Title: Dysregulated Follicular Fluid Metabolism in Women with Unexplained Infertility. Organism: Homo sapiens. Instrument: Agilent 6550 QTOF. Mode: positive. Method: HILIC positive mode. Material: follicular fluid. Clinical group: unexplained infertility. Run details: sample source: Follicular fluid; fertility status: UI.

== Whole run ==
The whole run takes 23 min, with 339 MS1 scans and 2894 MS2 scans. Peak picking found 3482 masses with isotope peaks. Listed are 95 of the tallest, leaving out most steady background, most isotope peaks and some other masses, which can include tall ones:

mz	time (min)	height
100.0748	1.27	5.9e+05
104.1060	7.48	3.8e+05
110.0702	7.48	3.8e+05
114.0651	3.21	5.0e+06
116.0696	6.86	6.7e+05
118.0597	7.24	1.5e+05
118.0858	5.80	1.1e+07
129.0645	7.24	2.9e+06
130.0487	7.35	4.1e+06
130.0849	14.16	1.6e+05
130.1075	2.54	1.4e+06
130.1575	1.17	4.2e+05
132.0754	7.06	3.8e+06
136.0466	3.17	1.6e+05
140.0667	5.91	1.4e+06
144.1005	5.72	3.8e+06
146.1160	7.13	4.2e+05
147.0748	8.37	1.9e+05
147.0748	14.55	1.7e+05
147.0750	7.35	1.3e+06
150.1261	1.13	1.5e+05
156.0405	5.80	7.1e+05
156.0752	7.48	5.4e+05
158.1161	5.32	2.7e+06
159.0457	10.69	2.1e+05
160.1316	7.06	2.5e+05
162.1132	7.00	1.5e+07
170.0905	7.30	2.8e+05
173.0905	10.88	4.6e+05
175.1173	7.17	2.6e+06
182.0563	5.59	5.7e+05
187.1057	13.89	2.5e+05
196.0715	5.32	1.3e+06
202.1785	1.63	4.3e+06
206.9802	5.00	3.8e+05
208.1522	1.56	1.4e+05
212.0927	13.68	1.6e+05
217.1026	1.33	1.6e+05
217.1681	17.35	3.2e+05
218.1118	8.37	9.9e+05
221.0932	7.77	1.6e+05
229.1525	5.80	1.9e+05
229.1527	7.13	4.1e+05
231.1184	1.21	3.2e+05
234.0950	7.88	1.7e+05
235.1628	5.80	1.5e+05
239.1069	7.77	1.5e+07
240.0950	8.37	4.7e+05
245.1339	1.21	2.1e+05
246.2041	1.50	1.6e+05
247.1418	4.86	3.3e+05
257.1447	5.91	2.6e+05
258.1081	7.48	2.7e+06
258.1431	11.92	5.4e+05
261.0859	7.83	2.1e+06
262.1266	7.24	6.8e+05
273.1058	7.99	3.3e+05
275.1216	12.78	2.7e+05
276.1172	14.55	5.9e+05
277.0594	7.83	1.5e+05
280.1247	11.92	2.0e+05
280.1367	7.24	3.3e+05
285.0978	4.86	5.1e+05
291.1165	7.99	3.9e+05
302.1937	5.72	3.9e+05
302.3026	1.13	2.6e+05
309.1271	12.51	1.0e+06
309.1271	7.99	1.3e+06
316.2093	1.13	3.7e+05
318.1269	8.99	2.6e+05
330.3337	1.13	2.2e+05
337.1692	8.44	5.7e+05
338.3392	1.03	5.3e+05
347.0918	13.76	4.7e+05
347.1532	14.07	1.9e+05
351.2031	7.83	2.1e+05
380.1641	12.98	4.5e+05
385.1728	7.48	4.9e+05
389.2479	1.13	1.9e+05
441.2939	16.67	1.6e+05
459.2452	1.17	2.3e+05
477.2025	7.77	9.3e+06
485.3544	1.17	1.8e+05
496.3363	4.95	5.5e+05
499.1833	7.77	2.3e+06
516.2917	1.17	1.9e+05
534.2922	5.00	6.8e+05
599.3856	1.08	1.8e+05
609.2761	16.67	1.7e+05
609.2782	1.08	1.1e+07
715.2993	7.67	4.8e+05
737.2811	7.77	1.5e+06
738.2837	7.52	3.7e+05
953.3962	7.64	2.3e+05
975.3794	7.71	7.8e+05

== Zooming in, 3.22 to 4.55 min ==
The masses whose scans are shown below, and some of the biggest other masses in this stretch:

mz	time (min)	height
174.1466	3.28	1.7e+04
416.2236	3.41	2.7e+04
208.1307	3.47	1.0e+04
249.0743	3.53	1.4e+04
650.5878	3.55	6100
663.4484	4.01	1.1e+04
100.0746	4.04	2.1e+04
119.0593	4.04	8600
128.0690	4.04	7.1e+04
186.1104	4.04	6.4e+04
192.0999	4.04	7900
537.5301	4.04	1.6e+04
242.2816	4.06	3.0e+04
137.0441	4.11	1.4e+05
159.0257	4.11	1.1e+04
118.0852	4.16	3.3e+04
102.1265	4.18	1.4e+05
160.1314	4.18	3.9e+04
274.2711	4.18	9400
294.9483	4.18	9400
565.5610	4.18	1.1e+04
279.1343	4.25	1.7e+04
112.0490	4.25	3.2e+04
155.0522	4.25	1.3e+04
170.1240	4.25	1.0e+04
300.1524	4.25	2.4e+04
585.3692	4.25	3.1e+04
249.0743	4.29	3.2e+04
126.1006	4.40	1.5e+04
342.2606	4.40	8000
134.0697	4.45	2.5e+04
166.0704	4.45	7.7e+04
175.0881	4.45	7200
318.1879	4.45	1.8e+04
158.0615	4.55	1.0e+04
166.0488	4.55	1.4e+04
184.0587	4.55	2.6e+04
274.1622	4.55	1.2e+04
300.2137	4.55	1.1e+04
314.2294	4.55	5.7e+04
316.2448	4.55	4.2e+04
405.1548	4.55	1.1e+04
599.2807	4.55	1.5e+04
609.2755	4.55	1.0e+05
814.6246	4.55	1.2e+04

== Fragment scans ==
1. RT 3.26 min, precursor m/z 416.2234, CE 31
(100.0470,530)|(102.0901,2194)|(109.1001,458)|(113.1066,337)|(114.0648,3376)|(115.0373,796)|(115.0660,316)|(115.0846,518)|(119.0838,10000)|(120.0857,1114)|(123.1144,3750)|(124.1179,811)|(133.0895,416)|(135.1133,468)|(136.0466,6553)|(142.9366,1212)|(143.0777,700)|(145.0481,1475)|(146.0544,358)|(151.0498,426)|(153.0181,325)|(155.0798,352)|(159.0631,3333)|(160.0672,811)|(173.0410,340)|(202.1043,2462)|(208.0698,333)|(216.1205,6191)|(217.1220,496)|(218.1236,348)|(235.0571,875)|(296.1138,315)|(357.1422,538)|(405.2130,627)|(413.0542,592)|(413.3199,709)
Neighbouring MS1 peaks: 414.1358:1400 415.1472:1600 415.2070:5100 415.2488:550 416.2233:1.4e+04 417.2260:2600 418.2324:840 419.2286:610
Fragments with one fitting formula: 119.0838 C9H11+, 115.0373 C5H7O3+, 114.0648 C4H8N3O+.

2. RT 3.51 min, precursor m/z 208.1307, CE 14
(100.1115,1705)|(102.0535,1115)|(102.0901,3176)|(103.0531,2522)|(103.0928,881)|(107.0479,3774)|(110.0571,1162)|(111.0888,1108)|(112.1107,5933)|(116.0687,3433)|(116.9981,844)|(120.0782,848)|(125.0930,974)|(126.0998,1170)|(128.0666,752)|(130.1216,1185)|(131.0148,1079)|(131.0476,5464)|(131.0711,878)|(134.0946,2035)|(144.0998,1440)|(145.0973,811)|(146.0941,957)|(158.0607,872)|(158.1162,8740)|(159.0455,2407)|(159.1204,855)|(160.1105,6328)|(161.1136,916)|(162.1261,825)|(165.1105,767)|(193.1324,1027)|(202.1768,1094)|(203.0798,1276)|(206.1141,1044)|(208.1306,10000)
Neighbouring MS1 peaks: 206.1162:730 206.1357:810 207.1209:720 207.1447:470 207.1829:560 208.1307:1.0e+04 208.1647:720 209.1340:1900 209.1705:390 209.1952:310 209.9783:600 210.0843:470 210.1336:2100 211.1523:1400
Tentative composition C12H18NO2+. A better scan would help confirm this. Estimated probability 0.85.
Peak formulas, by exact mass:
- m/z 100.1115 C6H14N+ loss of C6H4O2
- m/z 102.0535 C4H8NO2+ loss of C8H10
- m/z 102.0901 C5H12NO+ loss of C7H6O
- m/z 103.0531 C8H7+ loss of C4H11NO2
- m/z 107.0479 C7H7O+ loss of C5H11NO
- m/z 112.1107 C7H14N+ loss of C5H4O2
- m/z 116.0687 C5H10NO2+ loss of C7H8
- m/z 131.0476 C9H7O+
- m/z 131.0711 C9H9N+•
- m/z 134.0946 C9H12N+ loss of C3H6O2
- m/z 144.0998 C7H14NO2+ loss of C5H4
- m/z 158.1162 C8H16NO2+ loss of C4H2
- m/z 160.1105 C11H14N+ loss of CH4O2
- m/z 162.1261 C11H16N+ loss of CH2O2
- m/z 208.1306 precursor

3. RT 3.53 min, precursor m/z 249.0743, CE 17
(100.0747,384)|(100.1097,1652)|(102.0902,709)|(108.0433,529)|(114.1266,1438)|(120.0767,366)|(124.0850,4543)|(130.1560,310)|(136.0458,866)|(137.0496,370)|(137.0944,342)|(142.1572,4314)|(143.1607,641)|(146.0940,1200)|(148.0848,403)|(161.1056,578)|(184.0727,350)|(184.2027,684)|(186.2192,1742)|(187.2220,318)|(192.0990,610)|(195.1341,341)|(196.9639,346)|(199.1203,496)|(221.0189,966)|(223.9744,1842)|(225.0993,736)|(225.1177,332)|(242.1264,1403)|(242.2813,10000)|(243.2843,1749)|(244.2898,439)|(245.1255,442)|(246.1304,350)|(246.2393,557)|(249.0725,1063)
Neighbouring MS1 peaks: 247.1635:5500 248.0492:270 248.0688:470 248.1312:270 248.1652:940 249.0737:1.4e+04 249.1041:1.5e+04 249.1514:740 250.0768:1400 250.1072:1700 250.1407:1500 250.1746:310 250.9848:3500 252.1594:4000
Fragments with one fitting formula: 124.0850 C6H10N3+. The spectrum may be mixed.

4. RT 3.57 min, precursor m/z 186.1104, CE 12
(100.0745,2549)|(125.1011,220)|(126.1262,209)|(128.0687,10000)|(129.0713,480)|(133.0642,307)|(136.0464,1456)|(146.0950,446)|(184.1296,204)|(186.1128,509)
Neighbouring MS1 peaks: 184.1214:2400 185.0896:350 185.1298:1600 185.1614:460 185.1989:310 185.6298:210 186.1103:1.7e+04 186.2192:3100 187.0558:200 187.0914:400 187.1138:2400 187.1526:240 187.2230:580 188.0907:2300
Tentative composition C9H16NO3+. Estimated probability 0.68.
Structure candidates for C9H15NO3 [M+H]+, most likely first:
- CC(=O)CC(C)NC1CCOC1=O (in silico) 13%
- CC(=O)CCN1CCCC1C(=O)O (in silico) 4%
- none of these 83%
Peak formulas, by exact mass:
- m/z 100.0745 C5H10NO+ loss of C4H6O2
- m/z 128.0687 C6H10NO2+ loss of C3H6O
- m/z 186.1128 precursor

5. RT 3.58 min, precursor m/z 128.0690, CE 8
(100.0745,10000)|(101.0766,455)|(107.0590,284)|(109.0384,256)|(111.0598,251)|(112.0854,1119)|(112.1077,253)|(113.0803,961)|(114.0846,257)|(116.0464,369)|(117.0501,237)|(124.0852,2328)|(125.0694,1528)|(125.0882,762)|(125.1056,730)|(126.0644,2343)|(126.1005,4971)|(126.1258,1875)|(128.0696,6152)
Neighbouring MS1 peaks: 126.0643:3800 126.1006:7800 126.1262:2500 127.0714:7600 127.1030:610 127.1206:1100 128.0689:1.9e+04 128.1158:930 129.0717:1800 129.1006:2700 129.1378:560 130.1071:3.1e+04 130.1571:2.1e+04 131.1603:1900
Comes out with scan 4, which has this ion among its fragments, so it may be a piece formed before the scan. Without that clue: Precursor loses CO to 100.0745.

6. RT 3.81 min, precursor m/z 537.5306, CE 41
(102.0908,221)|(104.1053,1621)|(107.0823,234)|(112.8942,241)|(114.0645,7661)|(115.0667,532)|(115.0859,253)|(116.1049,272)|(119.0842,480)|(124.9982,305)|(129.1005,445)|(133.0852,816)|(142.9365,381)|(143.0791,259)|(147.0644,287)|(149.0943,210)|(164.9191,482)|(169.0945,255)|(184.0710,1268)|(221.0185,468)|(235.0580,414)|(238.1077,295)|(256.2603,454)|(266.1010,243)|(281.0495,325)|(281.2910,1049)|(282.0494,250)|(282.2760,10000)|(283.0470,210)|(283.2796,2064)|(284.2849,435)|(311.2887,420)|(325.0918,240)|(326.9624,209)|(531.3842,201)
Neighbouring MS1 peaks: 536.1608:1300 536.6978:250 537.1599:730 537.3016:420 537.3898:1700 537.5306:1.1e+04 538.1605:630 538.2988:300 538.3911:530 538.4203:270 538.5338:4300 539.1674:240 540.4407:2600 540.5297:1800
C34H69N2O2+; most likely C34H68N2O2 as [M+H]+. No structure assigned. Much of the strong signal is not assigned to this ion.

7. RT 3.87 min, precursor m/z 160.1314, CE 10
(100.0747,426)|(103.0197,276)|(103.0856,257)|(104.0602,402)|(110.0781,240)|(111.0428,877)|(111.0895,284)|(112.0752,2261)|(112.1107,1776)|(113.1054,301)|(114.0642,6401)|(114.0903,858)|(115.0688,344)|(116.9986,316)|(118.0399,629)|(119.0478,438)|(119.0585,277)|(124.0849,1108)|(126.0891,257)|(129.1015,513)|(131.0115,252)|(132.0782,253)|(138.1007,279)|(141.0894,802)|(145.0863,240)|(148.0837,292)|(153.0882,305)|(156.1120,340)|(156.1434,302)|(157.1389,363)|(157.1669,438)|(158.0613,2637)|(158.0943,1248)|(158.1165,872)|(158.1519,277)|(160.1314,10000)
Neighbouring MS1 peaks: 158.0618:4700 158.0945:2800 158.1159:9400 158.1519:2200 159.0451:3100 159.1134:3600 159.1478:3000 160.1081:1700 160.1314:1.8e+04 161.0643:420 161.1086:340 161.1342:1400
The ion is C8H18NO2+. A better scan would help confirm this.

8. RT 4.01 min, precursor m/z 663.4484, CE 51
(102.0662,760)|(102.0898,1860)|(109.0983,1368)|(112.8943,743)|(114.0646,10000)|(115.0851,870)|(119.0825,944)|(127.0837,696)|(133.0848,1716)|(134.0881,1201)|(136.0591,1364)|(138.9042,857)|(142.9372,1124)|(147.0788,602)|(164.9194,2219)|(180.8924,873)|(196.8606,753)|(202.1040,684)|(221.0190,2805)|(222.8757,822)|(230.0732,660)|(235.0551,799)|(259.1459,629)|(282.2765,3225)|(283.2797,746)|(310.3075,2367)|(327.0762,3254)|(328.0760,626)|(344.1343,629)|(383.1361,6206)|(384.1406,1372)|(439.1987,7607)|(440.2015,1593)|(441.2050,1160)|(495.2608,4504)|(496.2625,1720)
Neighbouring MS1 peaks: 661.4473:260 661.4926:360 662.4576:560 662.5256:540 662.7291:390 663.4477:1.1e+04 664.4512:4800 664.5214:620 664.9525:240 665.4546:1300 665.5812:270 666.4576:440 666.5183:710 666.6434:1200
The ion is C42H64O4P+. Much of the strong signal is not assigned to this ion.

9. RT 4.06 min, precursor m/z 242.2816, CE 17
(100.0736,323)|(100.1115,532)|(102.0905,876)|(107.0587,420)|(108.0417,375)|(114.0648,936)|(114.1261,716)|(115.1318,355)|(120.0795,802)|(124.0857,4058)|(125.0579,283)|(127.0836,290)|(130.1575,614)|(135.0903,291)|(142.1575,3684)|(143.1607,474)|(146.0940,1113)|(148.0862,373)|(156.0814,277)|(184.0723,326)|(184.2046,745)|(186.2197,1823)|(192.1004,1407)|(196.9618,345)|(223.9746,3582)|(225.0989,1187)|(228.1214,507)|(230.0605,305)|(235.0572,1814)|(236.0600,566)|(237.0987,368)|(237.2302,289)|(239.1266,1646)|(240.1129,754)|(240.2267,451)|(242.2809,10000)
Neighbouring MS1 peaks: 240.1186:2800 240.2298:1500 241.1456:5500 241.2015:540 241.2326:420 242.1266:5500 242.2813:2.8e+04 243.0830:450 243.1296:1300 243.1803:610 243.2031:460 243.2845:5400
Tentative composition C16H36N+.

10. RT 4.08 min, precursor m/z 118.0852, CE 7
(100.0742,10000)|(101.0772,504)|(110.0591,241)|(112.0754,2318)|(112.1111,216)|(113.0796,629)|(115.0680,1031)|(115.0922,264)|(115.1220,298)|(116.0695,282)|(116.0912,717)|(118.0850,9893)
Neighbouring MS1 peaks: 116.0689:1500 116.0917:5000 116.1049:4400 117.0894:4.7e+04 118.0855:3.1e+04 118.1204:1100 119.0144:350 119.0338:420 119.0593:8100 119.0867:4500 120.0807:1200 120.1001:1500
The ion is C5H12NO2+. Estimated probability 1.00.
Peak formulas, by exact mass:
- m/z 100.0742 C5H10NO+ loss of H2O
- m/z 118.0850 precursor

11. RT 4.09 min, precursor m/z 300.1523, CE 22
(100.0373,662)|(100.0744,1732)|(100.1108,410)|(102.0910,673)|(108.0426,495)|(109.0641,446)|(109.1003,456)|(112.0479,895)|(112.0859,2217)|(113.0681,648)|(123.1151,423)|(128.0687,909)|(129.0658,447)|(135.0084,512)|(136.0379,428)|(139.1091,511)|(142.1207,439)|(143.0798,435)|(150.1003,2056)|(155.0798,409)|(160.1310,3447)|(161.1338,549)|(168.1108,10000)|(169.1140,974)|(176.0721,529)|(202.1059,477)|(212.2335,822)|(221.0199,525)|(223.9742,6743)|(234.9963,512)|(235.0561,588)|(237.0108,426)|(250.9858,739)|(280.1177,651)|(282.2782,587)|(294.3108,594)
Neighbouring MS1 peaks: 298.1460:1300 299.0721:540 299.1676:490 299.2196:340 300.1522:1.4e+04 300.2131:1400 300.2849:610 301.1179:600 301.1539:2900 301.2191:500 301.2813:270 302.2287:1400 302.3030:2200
Precursor loses C5H8O4 to 168.1108. Fragments with one fitting formula: 112.0859 C5H10N3+, 102.0910 C5H12NO+.

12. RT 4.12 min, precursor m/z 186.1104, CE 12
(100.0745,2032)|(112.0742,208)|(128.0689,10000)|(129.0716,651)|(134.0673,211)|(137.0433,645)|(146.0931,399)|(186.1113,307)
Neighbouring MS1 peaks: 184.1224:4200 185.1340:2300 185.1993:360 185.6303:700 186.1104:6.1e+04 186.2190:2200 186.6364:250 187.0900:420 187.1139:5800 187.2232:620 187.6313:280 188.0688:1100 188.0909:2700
Tentative composition C9H16NO3+. Estimated probability 0.68.
Structure candidates for C9H15NO3 [M+H]+, most likely first:
- CC(=O)CC(C)NC1CCOC1=O (in silico) 13%
- CC(=O)CCN1CCCC1C(=O)O (in silico) 4%
- none of these 83%
Peak formulas, by exact mass:
- m/z 100.0745 C5H10NO+ loss of C4H6O2
- m/z 128.0689 C6H10NO2+ loss of C3H6O
- m/z 186.1113 precursor

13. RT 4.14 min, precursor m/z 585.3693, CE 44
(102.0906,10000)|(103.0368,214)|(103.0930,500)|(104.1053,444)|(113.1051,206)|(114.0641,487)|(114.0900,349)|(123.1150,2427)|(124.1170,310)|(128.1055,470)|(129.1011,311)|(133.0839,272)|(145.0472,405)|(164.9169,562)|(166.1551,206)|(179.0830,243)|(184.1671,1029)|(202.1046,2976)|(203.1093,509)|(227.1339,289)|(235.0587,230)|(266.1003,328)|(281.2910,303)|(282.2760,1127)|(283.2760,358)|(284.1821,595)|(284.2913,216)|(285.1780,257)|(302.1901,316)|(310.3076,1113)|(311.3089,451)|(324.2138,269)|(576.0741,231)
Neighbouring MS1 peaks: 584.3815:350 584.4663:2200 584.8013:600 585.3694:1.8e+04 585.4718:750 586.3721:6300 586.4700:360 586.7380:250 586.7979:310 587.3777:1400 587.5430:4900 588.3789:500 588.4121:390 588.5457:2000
Fragments with one fitting formula: 123.1150 C9H15+, 102.0906 C5H12NO+.

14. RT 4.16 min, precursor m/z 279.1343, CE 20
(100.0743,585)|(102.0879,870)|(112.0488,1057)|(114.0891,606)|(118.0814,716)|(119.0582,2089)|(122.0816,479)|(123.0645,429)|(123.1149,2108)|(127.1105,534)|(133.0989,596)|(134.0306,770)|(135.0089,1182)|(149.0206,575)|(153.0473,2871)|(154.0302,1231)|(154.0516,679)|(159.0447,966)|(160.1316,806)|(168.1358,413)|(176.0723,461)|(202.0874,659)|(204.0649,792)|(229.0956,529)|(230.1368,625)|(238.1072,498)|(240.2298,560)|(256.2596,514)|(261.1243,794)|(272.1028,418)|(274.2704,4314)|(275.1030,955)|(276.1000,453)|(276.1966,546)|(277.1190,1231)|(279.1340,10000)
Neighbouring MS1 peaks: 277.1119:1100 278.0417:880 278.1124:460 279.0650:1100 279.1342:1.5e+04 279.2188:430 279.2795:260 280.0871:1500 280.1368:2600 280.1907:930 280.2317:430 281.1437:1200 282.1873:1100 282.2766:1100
Precursor loses H2O to 261.1243. Fragments with one fitting formula: 123.1149 C9H15+.

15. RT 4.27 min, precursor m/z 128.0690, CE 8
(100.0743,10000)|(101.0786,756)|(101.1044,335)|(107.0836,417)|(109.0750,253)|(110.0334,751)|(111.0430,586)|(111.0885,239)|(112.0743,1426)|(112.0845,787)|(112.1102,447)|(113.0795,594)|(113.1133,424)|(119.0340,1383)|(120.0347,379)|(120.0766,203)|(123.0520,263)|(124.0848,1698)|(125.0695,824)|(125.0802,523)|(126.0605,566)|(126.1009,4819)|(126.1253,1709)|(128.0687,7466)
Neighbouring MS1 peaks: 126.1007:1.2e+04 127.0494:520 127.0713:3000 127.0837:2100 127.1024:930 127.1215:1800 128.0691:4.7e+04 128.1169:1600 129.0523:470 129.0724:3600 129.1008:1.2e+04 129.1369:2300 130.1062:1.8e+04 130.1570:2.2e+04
This mass peaks at the same time as that of scan 4, whose fragments include this mass, so it may be a piece broken off in the ion source. From this scan alone: Tentative composition C6H10NO2+. The call may need more than this one scan.

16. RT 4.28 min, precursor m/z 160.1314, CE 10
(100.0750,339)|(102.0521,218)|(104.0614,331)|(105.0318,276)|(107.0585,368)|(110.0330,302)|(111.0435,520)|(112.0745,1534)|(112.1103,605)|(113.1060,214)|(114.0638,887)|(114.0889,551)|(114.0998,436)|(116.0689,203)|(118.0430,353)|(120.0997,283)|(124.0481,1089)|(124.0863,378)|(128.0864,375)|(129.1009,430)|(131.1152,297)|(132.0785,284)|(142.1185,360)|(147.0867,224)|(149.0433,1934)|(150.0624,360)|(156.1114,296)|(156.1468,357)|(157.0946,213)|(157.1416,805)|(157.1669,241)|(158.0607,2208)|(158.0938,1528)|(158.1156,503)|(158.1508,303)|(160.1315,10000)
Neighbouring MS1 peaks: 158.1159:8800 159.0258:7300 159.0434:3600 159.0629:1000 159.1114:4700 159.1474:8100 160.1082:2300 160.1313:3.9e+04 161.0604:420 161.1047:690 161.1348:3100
The ion is C8H18NO2+. A better scan would help confirm this.

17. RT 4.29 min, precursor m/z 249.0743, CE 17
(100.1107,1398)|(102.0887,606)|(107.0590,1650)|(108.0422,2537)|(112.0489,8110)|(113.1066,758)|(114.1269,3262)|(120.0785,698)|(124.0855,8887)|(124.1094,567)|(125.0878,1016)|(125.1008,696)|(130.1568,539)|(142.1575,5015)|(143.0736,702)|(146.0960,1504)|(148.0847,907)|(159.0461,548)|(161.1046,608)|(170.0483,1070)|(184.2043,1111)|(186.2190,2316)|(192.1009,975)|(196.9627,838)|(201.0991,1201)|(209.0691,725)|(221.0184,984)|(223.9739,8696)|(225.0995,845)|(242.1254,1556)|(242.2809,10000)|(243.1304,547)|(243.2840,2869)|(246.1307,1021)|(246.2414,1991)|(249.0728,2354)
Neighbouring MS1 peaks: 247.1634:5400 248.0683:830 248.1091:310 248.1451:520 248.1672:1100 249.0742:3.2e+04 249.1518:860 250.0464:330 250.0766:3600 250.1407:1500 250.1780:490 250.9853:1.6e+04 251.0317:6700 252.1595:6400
Fragments with one fitting formula: 124.0855 C6H10N3+, 113.1066 C6H13N2+, 112.0489 C4H6N3O+, 107.0590 C6H7N2+, 100.1107 C6H14N+.

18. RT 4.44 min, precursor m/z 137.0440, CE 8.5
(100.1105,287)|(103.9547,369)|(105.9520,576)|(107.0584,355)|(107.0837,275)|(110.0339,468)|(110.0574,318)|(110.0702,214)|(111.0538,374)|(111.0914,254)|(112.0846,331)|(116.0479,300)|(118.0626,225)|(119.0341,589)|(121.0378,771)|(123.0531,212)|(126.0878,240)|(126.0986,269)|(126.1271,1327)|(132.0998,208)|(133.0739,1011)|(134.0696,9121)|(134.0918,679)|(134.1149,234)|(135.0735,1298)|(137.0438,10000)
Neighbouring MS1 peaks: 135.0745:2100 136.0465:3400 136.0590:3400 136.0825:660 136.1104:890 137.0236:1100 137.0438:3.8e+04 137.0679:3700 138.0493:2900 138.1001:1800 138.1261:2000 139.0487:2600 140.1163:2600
Tentative composition C5H5N4O+. The call may need more than this one scan. Much of the strong signal is not assigned to this ion.

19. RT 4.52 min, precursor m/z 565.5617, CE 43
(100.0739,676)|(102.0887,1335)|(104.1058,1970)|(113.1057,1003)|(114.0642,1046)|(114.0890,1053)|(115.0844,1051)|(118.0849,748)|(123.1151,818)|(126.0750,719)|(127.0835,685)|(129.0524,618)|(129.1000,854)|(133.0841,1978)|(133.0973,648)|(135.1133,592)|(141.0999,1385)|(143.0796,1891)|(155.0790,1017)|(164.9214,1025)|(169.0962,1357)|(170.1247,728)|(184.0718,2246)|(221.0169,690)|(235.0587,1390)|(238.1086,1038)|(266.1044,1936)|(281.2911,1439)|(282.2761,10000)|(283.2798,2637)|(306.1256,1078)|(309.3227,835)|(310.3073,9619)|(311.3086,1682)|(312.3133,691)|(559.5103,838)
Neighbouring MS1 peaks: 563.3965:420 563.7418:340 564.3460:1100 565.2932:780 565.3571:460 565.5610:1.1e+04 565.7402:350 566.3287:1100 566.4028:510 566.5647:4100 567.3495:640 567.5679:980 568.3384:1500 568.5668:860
The ion is C36H73N2O2+. A better scan would help confirm this.

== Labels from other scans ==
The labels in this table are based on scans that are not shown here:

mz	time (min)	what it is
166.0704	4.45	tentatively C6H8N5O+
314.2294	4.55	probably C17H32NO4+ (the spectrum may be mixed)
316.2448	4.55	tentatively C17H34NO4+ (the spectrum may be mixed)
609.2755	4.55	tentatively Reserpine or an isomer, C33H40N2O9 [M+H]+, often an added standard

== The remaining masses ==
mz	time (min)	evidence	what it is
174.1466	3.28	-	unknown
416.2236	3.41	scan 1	unknown
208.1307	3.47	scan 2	tentatively C12H18NO2+
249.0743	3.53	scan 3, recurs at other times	unknown (perhaps background, or a peak's tail)
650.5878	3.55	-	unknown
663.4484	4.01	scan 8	probably C42H64O4P+ (the spectrum may be mixed)
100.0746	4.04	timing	probably an in-source fragment of the molecule that gives 186.1104 (tentatively C9H16NO3+)
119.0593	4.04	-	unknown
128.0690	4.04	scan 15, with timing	C6H10NO2+, probably an in-source fragment of the molecule that gives 186.1104 (tentatively C9H16NO3+)
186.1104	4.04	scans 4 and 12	tentatively C9H16NO3+
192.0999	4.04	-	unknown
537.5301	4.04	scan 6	probably C34H68N2O2 [M+H]+ (the spectrum may be mixed)
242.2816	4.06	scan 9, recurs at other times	tentatively C16H36N+ (perhaps background, or a peak's tail)
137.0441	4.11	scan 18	tentatively C5H5N4O+ (the spectrum may be mixed)
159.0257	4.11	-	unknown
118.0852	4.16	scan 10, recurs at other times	C5H12NO2+ (perhaps background, or a peak's tail)
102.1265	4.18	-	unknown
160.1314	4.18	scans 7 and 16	probably C8H18NO2+
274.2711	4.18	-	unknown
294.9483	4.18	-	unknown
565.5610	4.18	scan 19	probably C36H73N2O2+
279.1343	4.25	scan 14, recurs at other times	unknown (perhaps background, or a peak's tail)
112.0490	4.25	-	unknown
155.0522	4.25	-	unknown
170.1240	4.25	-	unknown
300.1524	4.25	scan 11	unknown
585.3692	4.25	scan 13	unknown
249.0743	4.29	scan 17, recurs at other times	unknown (perhaps background, or a peak's tail)
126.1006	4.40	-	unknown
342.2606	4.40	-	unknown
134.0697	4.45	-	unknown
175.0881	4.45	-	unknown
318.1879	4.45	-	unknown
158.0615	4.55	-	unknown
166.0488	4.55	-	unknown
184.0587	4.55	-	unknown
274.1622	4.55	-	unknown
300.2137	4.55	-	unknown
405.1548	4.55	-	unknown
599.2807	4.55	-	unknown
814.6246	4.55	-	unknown